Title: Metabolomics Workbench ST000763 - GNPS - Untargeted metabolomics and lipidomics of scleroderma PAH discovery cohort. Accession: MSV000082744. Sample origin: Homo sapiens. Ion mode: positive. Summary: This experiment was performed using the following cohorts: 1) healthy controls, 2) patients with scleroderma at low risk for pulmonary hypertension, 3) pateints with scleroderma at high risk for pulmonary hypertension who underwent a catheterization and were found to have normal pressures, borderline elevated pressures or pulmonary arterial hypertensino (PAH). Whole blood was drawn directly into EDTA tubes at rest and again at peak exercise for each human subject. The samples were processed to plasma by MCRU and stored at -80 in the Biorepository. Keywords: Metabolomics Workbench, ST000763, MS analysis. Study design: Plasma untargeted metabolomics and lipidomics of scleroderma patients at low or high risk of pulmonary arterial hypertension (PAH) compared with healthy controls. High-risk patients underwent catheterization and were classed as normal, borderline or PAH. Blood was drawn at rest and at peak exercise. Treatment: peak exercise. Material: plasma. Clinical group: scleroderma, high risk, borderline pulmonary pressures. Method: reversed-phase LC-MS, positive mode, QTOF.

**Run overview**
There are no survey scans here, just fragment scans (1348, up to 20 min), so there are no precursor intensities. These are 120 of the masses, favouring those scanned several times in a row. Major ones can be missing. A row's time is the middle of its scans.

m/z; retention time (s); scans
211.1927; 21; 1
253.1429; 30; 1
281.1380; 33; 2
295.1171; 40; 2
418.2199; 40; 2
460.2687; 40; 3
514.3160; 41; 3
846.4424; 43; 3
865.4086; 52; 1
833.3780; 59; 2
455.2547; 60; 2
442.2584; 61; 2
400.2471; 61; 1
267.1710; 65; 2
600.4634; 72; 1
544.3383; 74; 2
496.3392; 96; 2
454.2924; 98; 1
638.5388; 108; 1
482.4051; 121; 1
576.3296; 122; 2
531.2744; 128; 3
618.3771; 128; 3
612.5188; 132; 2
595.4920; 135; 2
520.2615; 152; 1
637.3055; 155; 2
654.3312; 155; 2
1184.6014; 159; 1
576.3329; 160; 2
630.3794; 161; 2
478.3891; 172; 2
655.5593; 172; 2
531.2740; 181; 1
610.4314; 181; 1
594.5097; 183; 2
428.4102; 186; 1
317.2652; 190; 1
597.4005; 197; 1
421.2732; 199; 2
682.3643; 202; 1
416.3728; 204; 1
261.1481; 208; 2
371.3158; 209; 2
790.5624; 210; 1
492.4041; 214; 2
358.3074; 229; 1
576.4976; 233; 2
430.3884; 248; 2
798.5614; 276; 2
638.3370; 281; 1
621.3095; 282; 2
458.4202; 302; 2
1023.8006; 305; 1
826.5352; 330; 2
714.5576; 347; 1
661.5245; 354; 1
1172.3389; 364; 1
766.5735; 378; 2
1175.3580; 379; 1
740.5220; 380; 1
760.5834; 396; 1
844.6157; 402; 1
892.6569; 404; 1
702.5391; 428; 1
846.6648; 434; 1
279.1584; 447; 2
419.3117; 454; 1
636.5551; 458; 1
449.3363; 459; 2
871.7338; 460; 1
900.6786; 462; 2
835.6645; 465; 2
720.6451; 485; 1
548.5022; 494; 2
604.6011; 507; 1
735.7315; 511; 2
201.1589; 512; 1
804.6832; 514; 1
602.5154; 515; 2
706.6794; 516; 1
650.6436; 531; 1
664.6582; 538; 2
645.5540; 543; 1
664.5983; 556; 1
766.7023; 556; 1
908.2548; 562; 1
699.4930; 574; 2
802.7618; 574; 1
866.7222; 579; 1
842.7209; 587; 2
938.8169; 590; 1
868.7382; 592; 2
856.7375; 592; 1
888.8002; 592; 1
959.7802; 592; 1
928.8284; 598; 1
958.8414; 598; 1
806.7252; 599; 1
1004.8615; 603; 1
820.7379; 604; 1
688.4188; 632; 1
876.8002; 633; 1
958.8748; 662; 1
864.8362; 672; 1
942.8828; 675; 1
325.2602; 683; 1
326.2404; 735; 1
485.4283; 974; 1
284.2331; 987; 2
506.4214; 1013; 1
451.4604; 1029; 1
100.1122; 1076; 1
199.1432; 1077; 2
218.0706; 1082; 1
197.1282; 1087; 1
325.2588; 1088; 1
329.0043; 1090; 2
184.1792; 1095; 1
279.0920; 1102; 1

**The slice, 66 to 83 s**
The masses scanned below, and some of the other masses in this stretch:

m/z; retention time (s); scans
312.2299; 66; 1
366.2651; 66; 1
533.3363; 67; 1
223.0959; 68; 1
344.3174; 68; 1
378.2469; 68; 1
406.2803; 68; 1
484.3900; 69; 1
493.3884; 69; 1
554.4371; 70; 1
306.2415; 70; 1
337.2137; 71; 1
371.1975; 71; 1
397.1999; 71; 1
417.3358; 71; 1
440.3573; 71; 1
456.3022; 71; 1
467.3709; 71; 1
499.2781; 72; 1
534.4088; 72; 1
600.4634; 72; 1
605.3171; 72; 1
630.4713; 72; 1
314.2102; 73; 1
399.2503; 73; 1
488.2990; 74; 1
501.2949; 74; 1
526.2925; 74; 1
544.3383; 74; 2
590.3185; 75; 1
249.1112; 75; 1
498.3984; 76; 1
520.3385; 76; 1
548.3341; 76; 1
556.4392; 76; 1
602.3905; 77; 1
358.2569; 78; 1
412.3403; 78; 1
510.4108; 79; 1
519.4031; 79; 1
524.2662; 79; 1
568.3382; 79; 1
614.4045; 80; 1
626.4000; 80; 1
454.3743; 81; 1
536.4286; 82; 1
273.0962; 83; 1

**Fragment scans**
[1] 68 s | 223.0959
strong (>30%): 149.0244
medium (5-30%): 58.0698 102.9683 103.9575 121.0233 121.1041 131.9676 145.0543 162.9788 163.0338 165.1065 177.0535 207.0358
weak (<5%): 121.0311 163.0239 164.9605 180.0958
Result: Likely formula C12H14O4 ([M+H]+, ion C12H15O4+). Confidence 0.90.
Peak formulas, by exact mass:
149.0244 = C8H5O3+ loss of C4H10O
177.0535 = C10H9O3+ loss of C2H6O
Chance of each structure for C12H14O4 [M+H]+:
0.34 Diethyl phthalate, CCOC(=O)c1ccccc1C(=O)OCC
0.66 other

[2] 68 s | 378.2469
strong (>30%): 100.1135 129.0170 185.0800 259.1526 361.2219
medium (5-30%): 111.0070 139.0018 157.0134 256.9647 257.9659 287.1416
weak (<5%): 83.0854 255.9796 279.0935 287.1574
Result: [M+NH4]+ of C18H32O7; best candidate, uncertain: Tributyl citrate, CCCCOC(=O)CC(O)(CC(=O)OCCCC)C(=O)OCCCC. Confidence 0.70.
Peak formulas, by exact mass:
83.0854 = C6H11+
111.0070 = C5H3O3+
157.0134 = C6H5O5+
185.0800 = C9H13O4+
259.1526 = C13H23O5+ loss of C5H13NO2
361.2219 = C18H33O7+ loss of NH3
Chance of each structure for C18H32O7 [M+NH4]+:
0.70 Tributyl citrate, CCCCOC(=O)CC(O)(CC(=O)OCCCC)C(=O)OCCCC
0.08 dibutyl 2-(1-butylperoxyethenyl)-2-hydroxybutanedioate, C=C(OOCCCC)C(O)(CC(=O)OCCCC)C(=O)OCCCC
0.07 tris(2-methylpropyl) 2-hydroxypropane-1,2,3-tricarboxylate, CC(C)COC(=O)CC(O)(CC(=O)OCC(C)C)C(=O)OCC(C)C
0.04 CCCCOC(=O)CC(O)(CC(=O)OCC(C)C)C(=O)OCCCC
0.03 tributyl 1-hydroxypropane-1,2,3-tricarboxylate, CCCCOC(=O)CC(C(=O)OCCCC)C(O)C(=O)OCCCC
0.08 other

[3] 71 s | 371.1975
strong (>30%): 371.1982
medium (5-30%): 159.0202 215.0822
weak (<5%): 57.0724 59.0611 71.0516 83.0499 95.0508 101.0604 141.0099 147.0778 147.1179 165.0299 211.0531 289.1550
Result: Likely metal adduct ion. Confidence 0.51.

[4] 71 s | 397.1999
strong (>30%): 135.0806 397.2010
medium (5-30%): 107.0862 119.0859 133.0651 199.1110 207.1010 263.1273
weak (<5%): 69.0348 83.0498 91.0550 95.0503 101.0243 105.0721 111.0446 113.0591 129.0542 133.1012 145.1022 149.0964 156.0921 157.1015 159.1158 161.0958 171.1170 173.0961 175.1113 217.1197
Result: Best ion formula, uncertain: C24H29O5+. Confidence 0.58.
Peak formulas, by exact mass:
83.0498 = C5H7O+
91.0550 = C7H7+
101.0243 = C4H5O3+
107.0862 = C8H11+
111.0446 = C6H7O2+
119.0859 = C9H11+
129.0542 = C6H9O3+
133.0651 = C9H9O+
133.1012 = C10H13+
135.0806 = C9H11O+
145.1022 = C11H13+
149.0964 = C10H13O+
157.1015 = C12H13+
161.0958 = C11H13O+
171.1170 = C13H15+
173.0961 = C12H13O+
199.1110 = C14H15O+ loss of C10H14O4
207.1010 = C12H15O3+ loss of C12H14O2
263.1273 = C15H19O4+ loss of C9H10O
397.2010 = precursor
Chance of each structure for C24H30O6 [M+H-H2O]+:
0.10 Dimethyldibenzylidene sorbitol, Cc1ccc(C2OC3COC(c4ccc(C)c(C)c4)OC3C(C(O)CO)O2)cc1C
0.03 Cc1cc(C)cc(C2OC3COC(c4cc(C)cc(C)c4)OC3C(C(O)CO)O2)c1
0.87 other

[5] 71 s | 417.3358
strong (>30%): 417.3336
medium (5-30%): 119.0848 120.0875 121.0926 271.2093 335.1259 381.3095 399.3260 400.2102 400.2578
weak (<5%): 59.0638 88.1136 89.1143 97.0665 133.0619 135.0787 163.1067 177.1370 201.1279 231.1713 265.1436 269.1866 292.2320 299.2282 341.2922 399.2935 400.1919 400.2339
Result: Likely formula C27H44O3 ([M+H]+, ion C27H45O3+).

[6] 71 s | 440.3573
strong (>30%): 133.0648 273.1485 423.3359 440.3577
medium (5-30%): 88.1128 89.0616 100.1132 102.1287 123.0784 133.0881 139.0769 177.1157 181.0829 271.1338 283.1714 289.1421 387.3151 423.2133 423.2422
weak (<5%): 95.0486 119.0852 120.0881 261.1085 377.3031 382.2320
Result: The ion is C22H50NO7+. This scan alone may not settle the call.

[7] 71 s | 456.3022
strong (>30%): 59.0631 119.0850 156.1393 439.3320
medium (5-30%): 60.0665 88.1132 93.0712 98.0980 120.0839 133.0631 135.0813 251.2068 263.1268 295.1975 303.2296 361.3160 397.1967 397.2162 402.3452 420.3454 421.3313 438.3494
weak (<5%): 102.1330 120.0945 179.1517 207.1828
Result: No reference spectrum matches. No formula scored well. Fragments with one fitting formula: 156.1393 C9H18NO+, 135.0813 C9H11O+, 119.0850 C9H11+, 88.1132 C5H14N+.

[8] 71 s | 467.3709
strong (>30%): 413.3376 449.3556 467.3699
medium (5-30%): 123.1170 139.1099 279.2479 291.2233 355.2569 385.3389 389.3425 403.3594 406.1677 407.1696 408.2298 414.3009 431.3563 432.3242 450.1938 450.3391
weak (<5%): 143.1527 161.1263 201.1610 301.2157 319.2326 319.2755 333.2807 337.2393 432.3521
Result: Best ion formula, uncertain: C28H51O5+. This scan alone may not settle the call.

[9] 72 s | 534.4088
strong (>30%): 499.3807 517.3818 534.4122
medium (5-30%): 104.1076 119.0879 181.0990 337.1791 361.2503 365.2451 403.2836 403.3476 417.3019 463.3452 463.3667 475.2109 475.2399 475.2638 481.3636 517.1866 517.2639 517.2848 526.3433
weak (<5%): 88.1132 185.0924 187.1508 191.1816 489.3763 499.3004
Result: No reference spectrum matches. No formula scored well. Losses from the precursor: NH3 to 517.3818. Fragments with one fitting formula: 104.1076 C5H14NO+.

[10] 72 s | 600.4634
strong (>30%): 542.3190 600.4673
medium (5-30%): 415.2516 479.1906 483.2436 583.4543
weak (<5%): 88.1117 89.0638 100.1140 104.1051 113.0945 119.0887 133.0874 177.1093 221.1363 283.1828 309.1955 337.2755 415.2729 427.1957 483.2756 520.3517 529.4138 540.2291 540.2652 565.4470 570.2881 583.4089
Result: Best ion formula, uncertain: C30H66NO10+. This scan alone may not settle the call.

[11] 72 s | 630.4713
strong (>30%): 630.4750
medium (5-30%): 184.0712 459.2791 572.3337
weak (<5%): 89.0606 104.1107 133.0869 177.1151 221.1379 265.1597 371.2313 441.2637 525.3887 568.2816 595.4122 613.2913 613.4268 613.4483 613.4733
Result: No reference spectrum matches. No formula scored well. Losses from the precursor: NH3 to 613.4483. Fragments with one fitting formula: 133.0869 C6H13O3+, 89.0606 C4H9O2+. Commonly read as 133.0869 (polyethylene glycol unit), 89.0606 (polyethylene glycol unit), though other structures fit.

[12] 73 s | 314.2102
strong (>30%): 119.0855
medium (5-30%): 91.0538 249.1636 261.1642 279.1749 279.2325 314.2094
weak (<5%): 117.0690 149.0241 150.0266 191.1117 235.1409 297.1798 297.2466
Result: Likely formula C20H24O2 ([M+NH4]+, ion C20H28NO2+). Confidence 0.79.
Peak formulas, by exact mass:
91.0538 = C7H7+
119.0855 = C9H11+ loss of C11H17NO2
249.1636 = C19H21+
261.1642 = C20H21+ loss of 2 H2O + NH3
279.1749 = C20H23O+ loss of H2O + NH3
314.2094 = precursor

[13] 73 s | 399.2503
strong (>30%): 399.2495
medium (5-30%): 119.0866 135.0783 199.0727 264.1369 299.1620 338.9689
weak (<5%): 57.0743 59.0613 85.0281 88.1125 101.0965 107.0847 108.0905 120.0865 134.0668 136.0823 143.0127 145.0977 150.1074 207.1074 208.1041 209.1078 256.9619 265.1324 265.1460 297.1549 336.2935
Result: Tentatively Tri(butoxyethyl)phosphate, CCCCOCCOP(=O)(OCCOCCCC)OCCOCCCC or a related isomer (C18H39O7P, [M+H]+).

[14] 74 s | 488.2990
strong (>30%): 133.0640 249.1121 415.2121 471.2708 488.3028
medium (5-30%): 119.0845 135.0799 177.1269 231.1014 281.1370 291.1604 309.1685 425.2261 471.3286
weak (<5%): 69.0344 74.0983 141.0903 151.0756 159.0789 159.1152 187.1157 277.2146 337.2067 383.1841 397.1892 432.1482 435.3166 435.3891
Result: Best ion formula, uncertain: C28H42NO6+. Confidence 0.89.
Peak formulas, by exact mass:
69.0344 = C4H5O+
133.0640 = C9H9O+
135.0799 = C9H11O+
141.0903 = C8H13O2+
151.0756 = C9H11O2+
177.1269 = C12H17O+
231.1014 = C14H15O3+
249.1121 = C14H17O4+
277.2146 = C18H29O2+
281.1370 = C15H21O5+
291.1604 = C17H23O4+ loss of C11H19NO2
309.1685 = C17H25O5+ loss of C11H17NO
415.2121 = C24H31O6+ loss of C4H11N
488.3028 = precursor

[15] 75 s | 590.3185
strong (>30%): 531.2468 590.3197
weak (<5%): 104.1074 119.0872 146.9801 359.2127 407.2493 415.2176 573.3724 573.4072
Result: Probably LPC 22:6, C30H50NO7P, as [M+Na]+. Confidence 0.73.
Peak formulas, by exact mass:
104.1074 = C5H14NO+
531.2468 = C27H41NaO7P+ loss of C3H9N
590.3197 = precursor

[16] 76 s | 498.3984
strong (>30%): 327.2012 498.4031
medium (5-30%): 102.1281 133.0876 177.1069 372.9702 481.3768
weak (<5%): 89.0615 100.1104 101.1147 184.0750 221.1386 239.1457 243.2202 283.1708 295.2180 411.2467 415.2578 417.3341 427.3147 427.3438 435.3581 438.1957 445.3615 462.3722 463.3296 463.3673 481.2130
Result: Best ion formula, uncertain: C25H56NO8+. This scan alone may not settle the call.

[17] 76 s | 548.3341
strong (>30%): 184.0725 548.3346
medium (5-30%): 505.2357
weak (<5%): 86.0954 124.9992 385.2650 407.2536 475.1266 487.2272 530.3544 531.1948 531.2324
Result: Best ion formula, uncertain: C27H51NO8P+. Confidence 0.82.
Peak formulas, by exact mass:
184.0725 = C5H15NO4P+
548.3346 = precursor

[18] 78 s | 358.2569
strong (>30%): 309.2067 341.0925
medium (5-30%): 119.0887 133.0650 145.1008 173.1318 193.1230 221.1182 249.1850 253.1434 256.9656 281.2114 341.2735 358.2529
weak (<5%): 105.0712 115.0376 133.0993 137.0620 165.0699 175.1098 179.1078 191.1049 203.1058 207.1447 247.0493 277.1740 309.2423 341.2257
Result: Best ion formula, uncertain: C19H36NO5+.

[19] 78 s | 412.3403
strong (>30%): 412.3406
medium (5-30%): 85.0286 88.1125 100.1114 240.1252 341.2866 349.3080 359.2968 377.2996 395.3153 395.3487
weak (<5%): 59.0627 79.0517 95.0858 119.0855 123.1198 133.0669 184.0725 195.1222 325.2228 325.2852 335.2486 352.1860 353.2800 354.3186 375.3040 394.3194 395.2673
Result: Best ion formula, uncertain: C24H46NO4+. Confidence 0.79.
Peak formulas, by exact mass:
85.0286 = C4H5O2+
88.1125 = C5H14N+
95.0858 = C7H11+
100.1114 = C6H14N+
119.0855 = C9H11+
349.3080 = C23H41O2+ loss of CH5NO2
359.2968 = C24H39O2+ loss of 2 H2O + NH3
395.3153 = C24H43O4+ loss of NH3
412.3406 = precursor

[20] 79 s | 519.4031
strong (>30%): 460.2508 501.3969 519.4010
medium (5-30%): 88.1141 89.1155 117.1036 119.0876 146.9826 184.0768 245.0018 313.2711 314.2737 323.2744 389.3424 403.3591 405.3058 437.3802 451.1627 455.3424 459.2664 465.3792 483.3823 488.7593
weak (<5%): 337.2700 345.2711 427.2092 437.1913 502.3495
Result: Best ion formula, uncertain: C32H55O5+.

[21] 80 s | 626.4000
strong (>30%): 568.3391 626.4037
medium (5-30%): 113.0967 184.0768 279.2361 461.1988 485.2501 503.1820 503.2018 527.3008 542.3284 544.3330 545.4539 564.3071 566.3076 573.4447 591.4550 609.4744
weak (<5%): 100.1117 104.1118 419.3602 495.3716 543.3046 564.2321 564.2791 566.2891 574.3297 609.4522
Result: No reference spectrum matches. No formula scored well. Fragments with one fitting formula: 113.0967 C7H13O+, 100.1117 C6H14N+.

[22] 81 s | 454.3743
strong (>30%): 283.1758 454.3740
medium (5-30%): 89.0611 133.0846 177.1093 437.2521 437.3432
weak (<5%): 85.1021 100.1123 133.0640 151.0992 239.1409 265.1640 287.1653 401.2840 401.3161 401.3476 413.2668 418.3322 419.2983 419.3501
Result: Best ion formula, uncertain: C23H52NO7+. This scan alone may not settle the call.

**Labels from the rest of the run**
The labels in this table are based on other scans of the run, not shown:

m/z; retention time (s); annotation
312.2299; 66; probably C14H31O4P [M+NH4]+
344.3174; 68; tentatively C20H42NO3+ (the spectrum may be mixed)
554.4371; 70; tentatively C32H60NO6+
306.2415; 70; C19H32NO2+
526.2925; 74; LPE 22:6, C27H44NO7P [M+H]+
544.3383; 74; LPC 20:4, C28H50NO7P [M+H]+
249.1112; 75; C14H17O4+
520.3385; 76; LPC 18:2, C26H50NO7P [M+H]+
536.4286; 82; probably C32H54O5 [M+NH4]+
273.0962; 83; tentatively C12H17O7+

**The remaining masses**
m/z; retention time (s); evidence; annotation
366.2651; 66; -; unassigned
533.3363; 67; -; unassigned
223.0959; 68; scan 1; probably C12H14O4 [M+H]+
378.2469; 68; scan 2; tentatively Tributyl citrate, C18H32O7 [M+NH4]+, usually a lab contaminant
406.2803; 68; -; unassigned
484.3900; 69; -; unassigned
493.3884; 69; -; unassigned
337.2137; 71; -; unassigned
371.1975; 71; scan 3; probably a metal adduct ion
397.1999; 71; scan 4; tentatively C24H29O5+
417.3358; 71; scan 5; probably C27H44O3 [M+H]+
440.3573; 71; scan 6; probably C22H50NO7+
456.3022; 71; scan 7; unassigned
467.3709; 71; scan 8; tentatively C28H51O5+
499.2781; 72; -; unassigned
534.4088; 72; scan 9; unassigned
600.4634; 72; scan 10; tentatively C30H66NO10+, in a PEG-type series, so probably a contaminant
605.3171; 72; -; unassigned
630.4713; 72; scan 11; unassigned
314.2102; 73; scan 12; probably C20H24O2 [M+NH4]+
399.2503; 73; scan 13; tentatively Tri(butoxyethyl)phosphate or an isomer, C18H39O7P [M+H]+, usually a lab contaminant
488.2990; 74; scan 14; tentatively C28H42NO6+
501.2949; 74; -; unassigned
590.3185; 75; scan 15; likely LPC 22:6, C30H50NO7P [M+Na]+
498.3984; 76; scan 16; tentatively C25H56NO8+
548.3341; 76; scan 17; tentatively C27H51NO8P+
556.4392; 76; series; likely an ethoxylated polymer, one of a series 44.026 Da apart in neutral mass
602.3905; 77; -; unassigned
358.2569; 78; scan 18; tentatively C19H36NO5+
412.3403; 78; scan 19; tentatively C24H46NO4+
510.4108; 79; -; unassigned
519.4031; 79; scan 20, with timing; probably [M+H]+ of the molecule that gives 536.4286 (C32H54O5)
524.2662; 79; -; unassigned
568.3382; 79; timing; probably [M+H]+ of the molecule that gives 590.3185 (likely LPC 22:6)
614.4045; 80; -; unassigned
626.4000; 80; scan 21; unassigned
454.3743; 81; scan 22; tentatively C23H52NO7+

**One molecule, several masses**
- At 75 s, 2 masses probably come from one molecule, likely LPC 22:6 (C30H50NO7P): 590.3185 [M+Na]+ and 568.3382 [M+H]+.
- At 82 s, 2 masses probably come from one molecule, C32H54O5: 536.4286 [M+NH4]+ and 519.4031 [M+H]+.